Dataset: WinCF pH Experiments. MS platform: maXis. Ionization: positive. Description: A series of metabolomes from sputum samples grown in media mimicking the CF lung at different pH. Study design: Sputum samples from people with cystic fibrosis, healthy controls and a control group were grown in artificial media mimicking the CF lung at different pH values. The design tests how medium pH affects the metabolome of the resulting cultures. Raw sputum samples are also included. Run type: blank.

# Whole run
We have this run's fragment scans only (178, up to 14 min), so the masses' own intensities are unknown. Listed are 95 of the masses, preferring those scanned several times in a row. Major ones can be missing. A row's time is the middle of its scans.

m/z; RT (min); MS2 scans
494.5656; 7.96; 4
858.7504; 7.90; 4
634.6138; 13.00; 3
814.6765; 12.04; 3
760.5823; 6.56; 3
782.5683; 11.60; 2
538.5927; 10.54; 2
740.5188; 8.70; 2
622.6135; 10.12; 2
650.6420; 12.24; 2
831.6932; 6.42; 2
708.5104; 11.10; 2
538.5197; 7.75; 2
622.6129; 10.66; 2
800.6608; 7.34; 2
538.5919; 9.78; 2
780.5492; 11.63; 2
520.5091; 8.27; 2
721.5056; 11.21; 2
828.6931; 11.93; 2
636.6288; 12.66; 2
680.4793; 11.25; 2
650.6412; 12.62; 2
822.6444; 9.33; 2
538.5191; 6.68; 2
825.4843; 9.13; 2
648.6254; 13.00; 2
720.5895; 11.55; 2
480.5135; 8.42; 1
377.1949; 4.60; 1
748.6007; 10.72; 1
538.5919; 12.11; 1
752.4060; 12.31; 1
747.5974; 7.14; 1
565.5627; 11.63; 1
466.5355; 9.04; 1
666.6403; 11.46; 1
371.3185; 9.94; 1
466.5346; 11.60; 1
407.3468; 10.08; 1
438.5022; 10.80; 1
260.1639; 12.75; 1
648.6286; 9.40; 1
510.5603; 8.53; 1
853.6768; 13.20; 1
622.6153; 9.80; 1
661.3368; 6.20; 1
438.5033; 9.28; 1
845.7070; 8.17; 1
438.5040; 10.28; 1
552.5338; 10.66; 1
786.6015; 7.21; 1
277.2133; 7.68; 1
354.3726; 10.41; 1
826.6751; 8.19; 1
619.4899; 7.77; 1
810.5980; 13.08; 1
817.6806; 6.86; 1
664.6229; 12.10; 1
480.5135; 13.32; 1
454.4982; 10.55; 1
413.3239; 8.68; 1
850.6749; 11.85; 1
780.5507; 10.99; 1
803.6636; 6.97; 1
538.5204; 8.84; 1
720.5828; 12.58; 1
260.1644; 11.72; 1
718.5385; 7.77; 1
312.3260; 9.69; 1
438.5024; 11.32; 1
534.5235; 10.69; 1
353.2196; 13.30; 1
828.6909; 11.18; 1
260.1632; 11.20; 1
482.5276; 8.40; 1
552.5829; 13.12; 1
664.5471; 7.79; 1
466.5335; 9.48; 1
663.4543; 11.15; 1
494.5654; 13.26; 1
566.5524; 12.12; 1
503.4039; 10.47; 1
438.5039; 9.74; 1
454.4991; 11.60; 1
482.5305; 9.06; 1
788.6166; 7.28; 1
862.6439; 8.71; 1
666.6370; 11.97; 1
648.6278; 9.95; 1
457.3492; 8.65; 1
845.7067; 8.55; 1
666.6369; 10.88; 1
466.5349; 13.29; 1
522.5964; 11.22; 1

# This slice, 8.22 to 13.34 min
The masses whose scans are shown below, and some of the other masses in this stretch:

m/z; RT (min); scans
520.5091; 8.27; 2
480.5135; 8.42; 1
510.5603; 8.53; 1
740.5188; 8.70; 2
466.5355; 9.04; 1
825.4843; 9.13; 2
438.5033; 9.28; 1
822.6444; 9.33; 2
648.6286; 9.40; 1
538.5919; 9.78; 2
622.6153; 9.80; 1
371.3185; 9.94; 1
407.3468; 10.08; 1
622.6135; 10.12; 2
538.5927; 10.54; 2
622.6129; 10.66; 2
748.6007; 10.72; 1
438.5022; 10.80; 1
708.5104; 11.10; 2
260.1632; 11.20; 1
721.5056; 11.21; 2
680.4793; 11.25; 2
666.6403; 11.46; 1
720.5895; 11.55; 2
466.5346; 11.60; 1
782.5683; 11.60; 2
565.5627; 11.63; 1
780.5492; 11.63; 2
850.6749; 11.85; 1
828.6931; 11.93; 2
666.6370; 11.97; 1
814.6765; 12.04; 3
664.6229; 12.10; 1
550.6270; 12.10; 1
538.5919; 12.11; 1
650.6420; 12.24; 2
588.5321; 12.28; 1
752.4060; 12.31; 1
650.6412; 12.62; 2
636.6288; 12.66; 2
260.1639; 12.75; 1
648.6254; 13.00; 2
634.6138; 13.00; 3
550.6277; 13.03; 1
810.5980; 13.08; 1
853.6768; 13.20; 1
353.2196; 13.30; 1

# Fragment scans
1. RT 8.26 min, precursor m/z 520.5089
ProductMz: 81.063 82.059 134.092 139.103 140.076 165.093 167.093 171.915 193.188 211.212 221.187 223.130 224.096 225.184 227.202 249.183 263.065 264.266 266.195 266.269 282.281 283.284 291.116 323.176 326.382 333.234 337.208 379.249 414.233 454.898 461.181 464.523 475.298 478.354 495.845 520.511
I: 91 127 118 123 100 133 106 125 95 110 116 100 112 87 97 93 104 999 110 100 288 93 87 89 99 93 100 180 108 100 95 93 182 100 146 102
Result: Tentative composition C34H66NO2+. Some main peaks are unassigned, so the spectrum may be mixed.

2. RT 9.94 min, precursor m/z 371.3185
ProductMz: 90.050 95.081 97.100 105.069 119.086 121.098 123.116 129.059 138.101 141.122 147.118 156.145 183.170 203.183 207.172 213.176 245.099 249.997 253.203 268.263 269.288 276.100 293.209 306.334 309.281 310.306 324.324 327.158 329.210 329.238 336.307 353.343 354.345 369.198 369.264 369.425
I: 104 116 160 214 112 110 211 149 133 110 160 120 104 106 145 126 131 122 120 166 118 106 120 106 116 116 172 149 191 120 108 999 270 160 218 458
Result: By mass alone: 119.086 C9H11+. No confident formula. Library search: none.

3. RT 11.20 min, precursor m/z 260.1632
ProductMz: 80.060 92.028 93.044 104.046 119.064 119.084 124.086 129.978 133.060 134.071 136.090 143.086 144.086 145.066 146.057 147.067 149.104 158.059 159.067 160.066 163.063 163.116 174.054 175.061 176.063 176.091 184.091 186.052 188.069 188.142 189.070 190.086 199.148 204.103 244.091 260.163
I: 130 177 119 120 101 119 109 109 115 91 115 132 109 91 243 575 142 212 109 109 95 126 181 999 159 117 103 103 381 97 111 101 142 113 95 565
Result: Composition C16H22NO2+; not identified further. A better scan would help confirm this. Some main peaks are unassigned, so the spectrum may be mixed.

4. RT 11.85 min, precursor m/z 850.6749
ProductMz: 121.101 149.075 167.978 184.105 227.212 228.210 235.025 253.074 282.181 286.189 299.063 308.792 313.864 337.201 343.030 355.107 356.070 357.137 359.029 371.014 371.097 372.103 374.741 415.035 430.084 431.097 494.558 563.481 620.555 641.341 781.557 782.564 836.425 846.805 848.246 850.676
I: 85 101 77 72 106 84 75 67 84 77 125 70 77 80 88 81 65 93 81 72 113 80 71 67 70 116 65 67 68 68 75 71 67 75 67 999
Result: Tentative composition C48H93NNaO9+. Another ion of the same compound would help confirm this.

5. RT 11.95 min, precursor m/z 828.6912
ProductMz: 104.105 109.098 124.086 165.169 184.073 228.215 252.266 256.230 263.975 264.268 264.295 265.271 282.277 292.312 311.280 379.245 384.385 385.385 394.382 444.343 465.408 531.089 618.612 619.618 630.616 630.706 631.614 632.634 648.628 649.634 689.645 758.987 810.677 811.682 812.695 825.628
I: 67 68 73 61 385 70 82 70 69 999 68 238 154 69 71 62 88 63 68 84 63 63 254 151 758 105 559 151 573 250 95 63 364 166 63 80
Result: Mass differences fit H2O to 810.677, C6H12O6 to 648.628. No confident formula. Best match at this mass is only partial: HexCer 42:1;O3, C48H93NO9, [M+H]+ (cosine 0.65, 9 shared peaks).

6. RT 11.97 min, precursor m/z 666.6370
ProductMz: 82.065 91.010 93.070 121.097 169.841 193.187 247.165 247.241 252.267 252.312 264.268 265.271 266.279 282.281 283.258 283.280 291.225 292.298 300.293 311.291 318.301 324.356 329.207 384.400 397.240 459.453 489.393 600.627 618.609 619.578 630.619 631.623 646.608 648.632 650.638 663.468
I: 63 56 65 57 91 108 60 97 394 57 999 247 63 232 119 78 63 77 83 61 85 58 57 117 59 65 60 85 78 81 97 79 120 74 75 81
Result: Likely formula C42H83NO4 ([M+H]+, ion C42H84NO4+). (p = 0.81). Likely class: Sphingolipids.
Assigned peaks:
- 648.632 C42H82NO3+ (H2O lost)
- 630.619 C42H80NO2+ (2 H2O lost)
- 318.301 C18H40NO3+
- 292.298 C20H38N+
- 252.267 C17H34N+
- 247.241 C18H31+
- 93.070 C7H9+
- 82.065 C5H8N+

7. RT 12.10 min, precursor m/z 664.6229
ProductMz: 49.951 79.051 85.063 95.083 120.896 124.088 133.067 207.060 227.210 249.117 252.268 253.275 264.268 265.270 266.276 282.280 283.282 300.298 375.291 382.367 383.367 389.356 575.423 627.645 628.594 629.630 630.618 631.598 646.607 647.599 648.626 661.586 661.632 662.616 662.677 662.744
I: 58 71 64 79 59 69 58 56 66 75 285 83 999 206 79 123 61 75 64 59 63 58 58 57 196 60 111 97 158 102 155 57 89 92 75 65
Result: Likely formula C42H81NO4 ([M+H]+, ion C42H82NO4+). (p = 0.77).
Assigned peaks:
- 647.599 C42H79O4+ (NH3 lost)
- 382.367 C24H48NO2+
- 282.280 C18H36NO+
- 252.268 C17H34N+

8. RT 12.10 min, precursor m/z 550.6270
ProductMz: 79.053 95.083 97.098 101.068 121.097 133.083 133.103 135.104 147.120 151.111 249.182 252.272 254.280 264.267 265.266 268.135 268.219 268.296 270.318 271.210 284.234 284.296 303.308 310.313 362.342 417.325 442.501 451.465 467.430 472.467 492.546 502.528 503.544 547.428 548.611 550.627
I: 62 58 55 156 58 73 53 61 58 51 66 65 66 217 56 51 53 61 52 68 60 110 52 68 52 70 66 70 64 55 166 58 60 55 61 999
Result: Tentative composition C38H80N+.

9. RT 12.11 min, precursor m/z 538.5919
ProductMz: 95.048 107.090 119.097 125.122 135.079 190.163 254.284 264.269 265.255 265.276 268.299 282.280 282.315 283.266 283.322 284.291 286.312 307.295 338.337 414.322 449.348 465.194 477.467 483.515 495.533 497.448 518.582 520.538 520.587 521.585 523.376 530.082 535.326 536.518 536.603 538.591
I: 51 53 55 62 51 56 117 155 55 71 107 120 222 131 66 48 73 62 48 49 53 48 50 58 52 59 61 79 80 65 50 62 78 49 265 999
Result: Tentative composition C36H76NO+. A better scan would help confirm this.

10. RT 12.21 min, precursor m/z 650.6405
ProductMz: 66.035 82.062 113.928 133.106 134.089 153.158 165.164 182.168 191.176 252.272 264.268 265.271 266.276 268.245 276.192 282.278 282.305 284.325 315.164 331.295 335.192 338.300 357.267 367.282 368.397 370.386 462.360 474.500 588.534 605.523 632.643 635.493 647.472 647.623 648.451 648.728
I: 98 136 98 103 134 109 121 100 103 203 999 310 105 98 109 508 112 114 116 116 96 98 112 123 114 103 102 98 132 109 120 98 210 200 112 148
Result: Composition C42H84NO3+; not identified further. A better scan would help confirm this. Some main peaks are unassigned, so the spectrum may be mixed.

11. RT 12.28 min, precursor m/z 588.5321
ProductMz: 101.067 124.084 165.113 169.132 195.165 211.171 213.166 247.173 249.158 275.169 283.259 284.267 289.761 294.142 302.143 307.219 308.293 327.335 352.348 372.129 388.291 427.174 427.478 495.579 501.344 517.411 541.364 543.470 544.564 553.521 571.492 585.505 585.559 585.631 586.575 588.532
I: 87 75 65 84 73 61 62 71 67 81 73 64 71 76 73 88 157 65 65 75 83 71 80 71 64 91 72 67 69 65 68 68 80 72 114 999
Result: Tentative composition C36H71NNaO3+. Another ion of the same compound would help confirm this.

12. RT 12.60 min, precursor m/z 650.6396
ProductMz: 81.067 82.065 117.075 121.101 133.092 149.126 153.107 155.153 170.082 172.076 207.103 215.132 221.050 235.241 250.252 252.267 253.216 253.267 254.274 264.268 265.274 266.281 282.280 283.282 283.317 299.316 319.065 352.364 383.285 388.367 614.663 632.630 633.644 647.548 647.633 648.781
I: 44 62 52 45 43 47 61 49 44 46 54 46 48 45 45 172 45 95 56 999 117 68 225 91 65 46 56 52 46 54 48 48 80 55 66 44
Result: Likely formula C42H83NO3 ([M+H]+, ion C42H84NO3+). A better scan would help confirm this. (p = 0.87).
Assigned peaks:
- 632.630 C42H82NO2+ (H2O lost)
- 282.280 C18H36NO+
- 253.216 C16H29O2+
- 252.267 C17H34N+
- 250.252 C17H32N+
- 235.241 C17H31+
- 121.101 C9H13+
- 82.065 C5H8N+

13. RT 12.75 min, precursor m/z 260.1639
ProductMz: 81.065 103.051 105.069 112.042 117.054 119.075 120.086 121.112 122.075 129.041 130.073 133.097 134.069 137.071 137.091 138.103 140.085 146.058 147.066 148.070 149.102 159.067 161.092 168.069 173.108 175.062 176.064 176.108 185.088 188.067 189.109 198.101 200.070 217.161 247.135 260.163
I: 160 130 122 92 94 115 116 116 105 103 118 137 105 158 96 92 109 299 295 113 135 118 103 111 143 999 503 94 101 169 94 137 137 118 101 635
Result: [M+H]+ of C16H21NO2; a weak lead is 2-heptyl-3-hydroxy-4(1H)-Quinolone, CCCCCCCc1nc2ccccc2c(O)c1O or something close to it. Some main peaks are unassigned, so the spectrum may be mixed.

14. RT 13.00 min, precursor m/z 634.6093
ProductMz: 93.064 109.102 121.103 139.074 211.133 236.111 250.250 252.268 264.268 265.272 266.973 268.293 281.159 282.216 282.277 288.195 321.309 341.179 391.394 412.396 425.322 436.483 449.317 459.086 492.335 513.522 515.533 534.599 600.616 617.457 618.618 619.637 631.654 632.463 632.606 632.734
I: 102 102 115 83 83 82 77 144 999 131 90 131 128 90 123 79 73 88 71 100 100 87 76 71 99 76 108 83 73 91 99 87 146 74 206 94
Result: Tentative composition C41H80NO3+. A better scan would help confirm this.

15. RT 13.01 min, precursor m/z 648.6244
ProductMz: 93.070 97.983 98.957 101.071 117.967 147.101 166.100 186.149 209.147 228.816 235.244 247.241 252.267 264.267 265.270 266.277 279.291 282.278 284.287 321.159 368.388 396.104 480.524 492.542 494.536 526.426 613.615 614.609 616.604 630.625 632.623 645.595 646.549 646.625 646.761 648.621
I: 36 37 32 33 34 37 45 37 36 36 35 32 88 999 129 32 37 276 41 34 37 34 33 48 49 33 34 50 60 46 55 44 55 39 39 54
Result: Likely formula C42H81NO3 ([M+H]+, ion C42H82NO3+). A better scan would help confirm this. (p = 0.72).
Assigned peaks:
- 648.621 C42H82NO3+ precursor
- 616.604 C41H78NO2+ (CH4O lost)
- 282.278 C18H36NO+
- 252.267 C17H34N+

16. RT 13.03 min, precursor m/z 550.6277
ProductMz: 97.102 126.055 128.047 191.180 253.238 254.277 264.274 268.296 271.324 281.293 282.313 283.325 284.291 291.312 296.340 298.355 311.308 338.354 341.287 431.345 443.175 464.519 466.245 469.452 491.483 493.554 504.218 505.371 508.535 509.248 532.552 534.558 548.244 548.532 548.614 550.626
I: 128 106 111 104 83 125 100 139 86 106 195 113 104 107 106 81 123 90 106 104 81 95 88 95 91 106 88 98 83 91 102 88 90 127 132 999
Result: Tentative composition C38H80N+.

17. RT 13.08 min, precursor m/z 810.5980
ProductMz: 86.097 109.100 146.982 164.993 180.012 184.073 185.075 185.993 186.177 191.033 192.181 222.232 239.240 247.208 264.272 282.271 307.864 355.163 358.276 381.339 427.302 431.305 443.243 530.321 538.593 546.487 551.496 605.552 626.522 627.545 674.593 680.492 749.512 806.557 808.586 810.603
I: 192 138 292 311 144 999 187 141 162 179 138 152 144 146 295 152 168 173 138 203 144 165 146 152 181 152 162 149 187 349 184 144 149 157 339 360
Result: Likely formula C46H84NO8P ([M+H]+, ion C46H85NO8P+).

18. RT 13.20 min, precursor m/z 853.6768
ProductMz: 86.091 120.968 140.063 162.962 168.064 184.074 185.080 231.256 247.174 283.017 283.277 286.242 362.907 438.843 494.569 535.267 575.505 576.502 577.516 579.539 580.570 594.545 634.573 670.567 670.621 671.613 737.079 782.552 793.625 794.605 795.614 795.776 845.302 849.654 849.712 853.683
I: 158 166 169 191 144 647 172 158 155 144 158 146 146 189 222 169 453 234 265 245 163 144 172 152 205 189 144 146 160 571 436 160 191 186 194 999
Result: Tentative composition C49H94N2O7P+. A better scan would help confirm this.

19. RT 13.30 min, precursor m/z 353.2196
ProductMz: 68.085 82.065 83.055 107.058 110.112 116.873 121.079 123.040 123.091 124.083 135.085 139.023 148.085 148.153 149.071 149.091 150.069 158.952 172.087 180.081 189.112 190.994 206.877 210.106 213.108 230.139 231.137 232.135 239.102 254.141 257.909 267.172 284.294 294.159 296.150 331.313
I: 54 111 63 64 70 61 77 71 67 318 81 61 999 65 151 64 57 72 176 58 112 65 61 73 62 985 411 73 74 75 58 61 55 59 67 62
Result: By mass alone: 123.091 C7H11N2+, 82.065 C5H8N+. No confident formula. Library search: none.

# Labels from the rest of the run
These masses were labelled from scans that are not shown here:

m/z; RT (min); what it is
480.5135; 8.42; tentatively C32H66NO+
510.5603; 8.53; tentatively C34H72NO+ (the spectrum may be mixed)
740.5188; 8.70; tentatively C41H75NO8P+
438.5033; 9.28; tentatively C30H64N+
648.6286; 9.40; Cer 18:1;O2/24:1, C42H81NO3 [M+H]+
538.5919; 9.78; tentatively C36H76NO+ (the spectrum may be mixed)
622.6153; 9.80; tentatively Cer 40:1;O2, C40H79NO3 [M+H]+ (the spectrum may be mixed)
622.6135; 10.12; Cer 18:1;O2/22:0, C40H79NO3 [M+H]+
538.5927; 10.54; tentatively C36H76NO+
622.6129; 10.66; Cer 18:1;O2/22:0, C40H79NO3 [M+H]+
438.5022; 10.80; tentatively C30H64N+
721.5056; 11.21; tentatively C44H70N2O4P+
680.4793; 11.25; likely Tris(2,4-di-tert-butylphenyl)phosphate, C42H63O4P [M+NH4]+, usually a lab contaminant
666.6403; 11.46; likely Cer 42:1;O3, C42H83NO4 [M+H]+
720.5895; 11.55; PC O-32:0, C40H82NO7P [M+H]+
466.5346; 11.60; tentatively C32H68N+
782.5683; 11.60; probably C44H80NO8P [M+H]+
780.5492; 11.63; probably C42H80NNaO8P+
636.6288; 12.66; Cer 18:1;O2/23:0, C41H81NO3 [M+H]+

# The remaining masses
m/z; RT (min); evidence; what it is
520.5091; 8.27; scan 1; tentatively C34H66NO2+ (the spectrum may be mixed)
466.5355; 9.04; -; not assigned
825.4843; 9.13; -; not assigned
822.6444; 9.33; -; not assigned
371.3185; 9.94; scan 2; not assigned
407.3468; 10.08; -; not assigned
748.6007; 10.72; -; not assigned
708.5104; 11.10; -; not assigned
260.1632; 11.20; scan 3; probably C16H22NO2+ (the spectrum may be mixed)
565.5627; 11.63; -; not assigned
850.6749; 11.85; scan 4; tentatively C48H93NNaO9+
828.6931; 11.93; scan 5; not assigned
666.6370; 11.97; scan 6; probably C42H83NO4 [M+H]+
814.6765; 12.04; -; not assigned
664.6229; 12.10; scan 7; probably C42H81NO4 [M+H]+
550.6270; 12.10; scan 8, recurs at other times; tentatively C38H80N+ (perhaps background, or a peak's tail)
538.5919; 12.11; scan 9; tentatively C36H76NO+
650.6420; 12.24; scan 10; probably C42H84NO3+ (the spectrum may be mixed)
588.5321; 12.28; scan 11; tentatively C36H71NNaO3+
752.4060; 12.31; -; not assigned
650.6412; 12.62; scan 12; probably C42H83NO3 [M+H]+
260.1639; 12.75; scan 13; tentatively 2-heptyl-3-hydroxy-4(1H)-Quinolone or an isomer, C16H21NO2 [M+H]+ (the spectrum may be mixed)
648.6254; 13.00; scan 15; probably C42H81NO3 [M+H]+
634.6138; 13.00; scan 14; tentatively C41H80NO3+
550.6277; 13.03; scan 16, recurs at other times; tentatively C38H80N+ (perhaps background, or a peak's tail)
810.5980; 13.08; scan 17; probably C46H84NO8P [M+H]+
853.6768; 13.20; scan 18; tentatively C49H94N2O7P+
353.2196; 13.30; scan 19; not assigned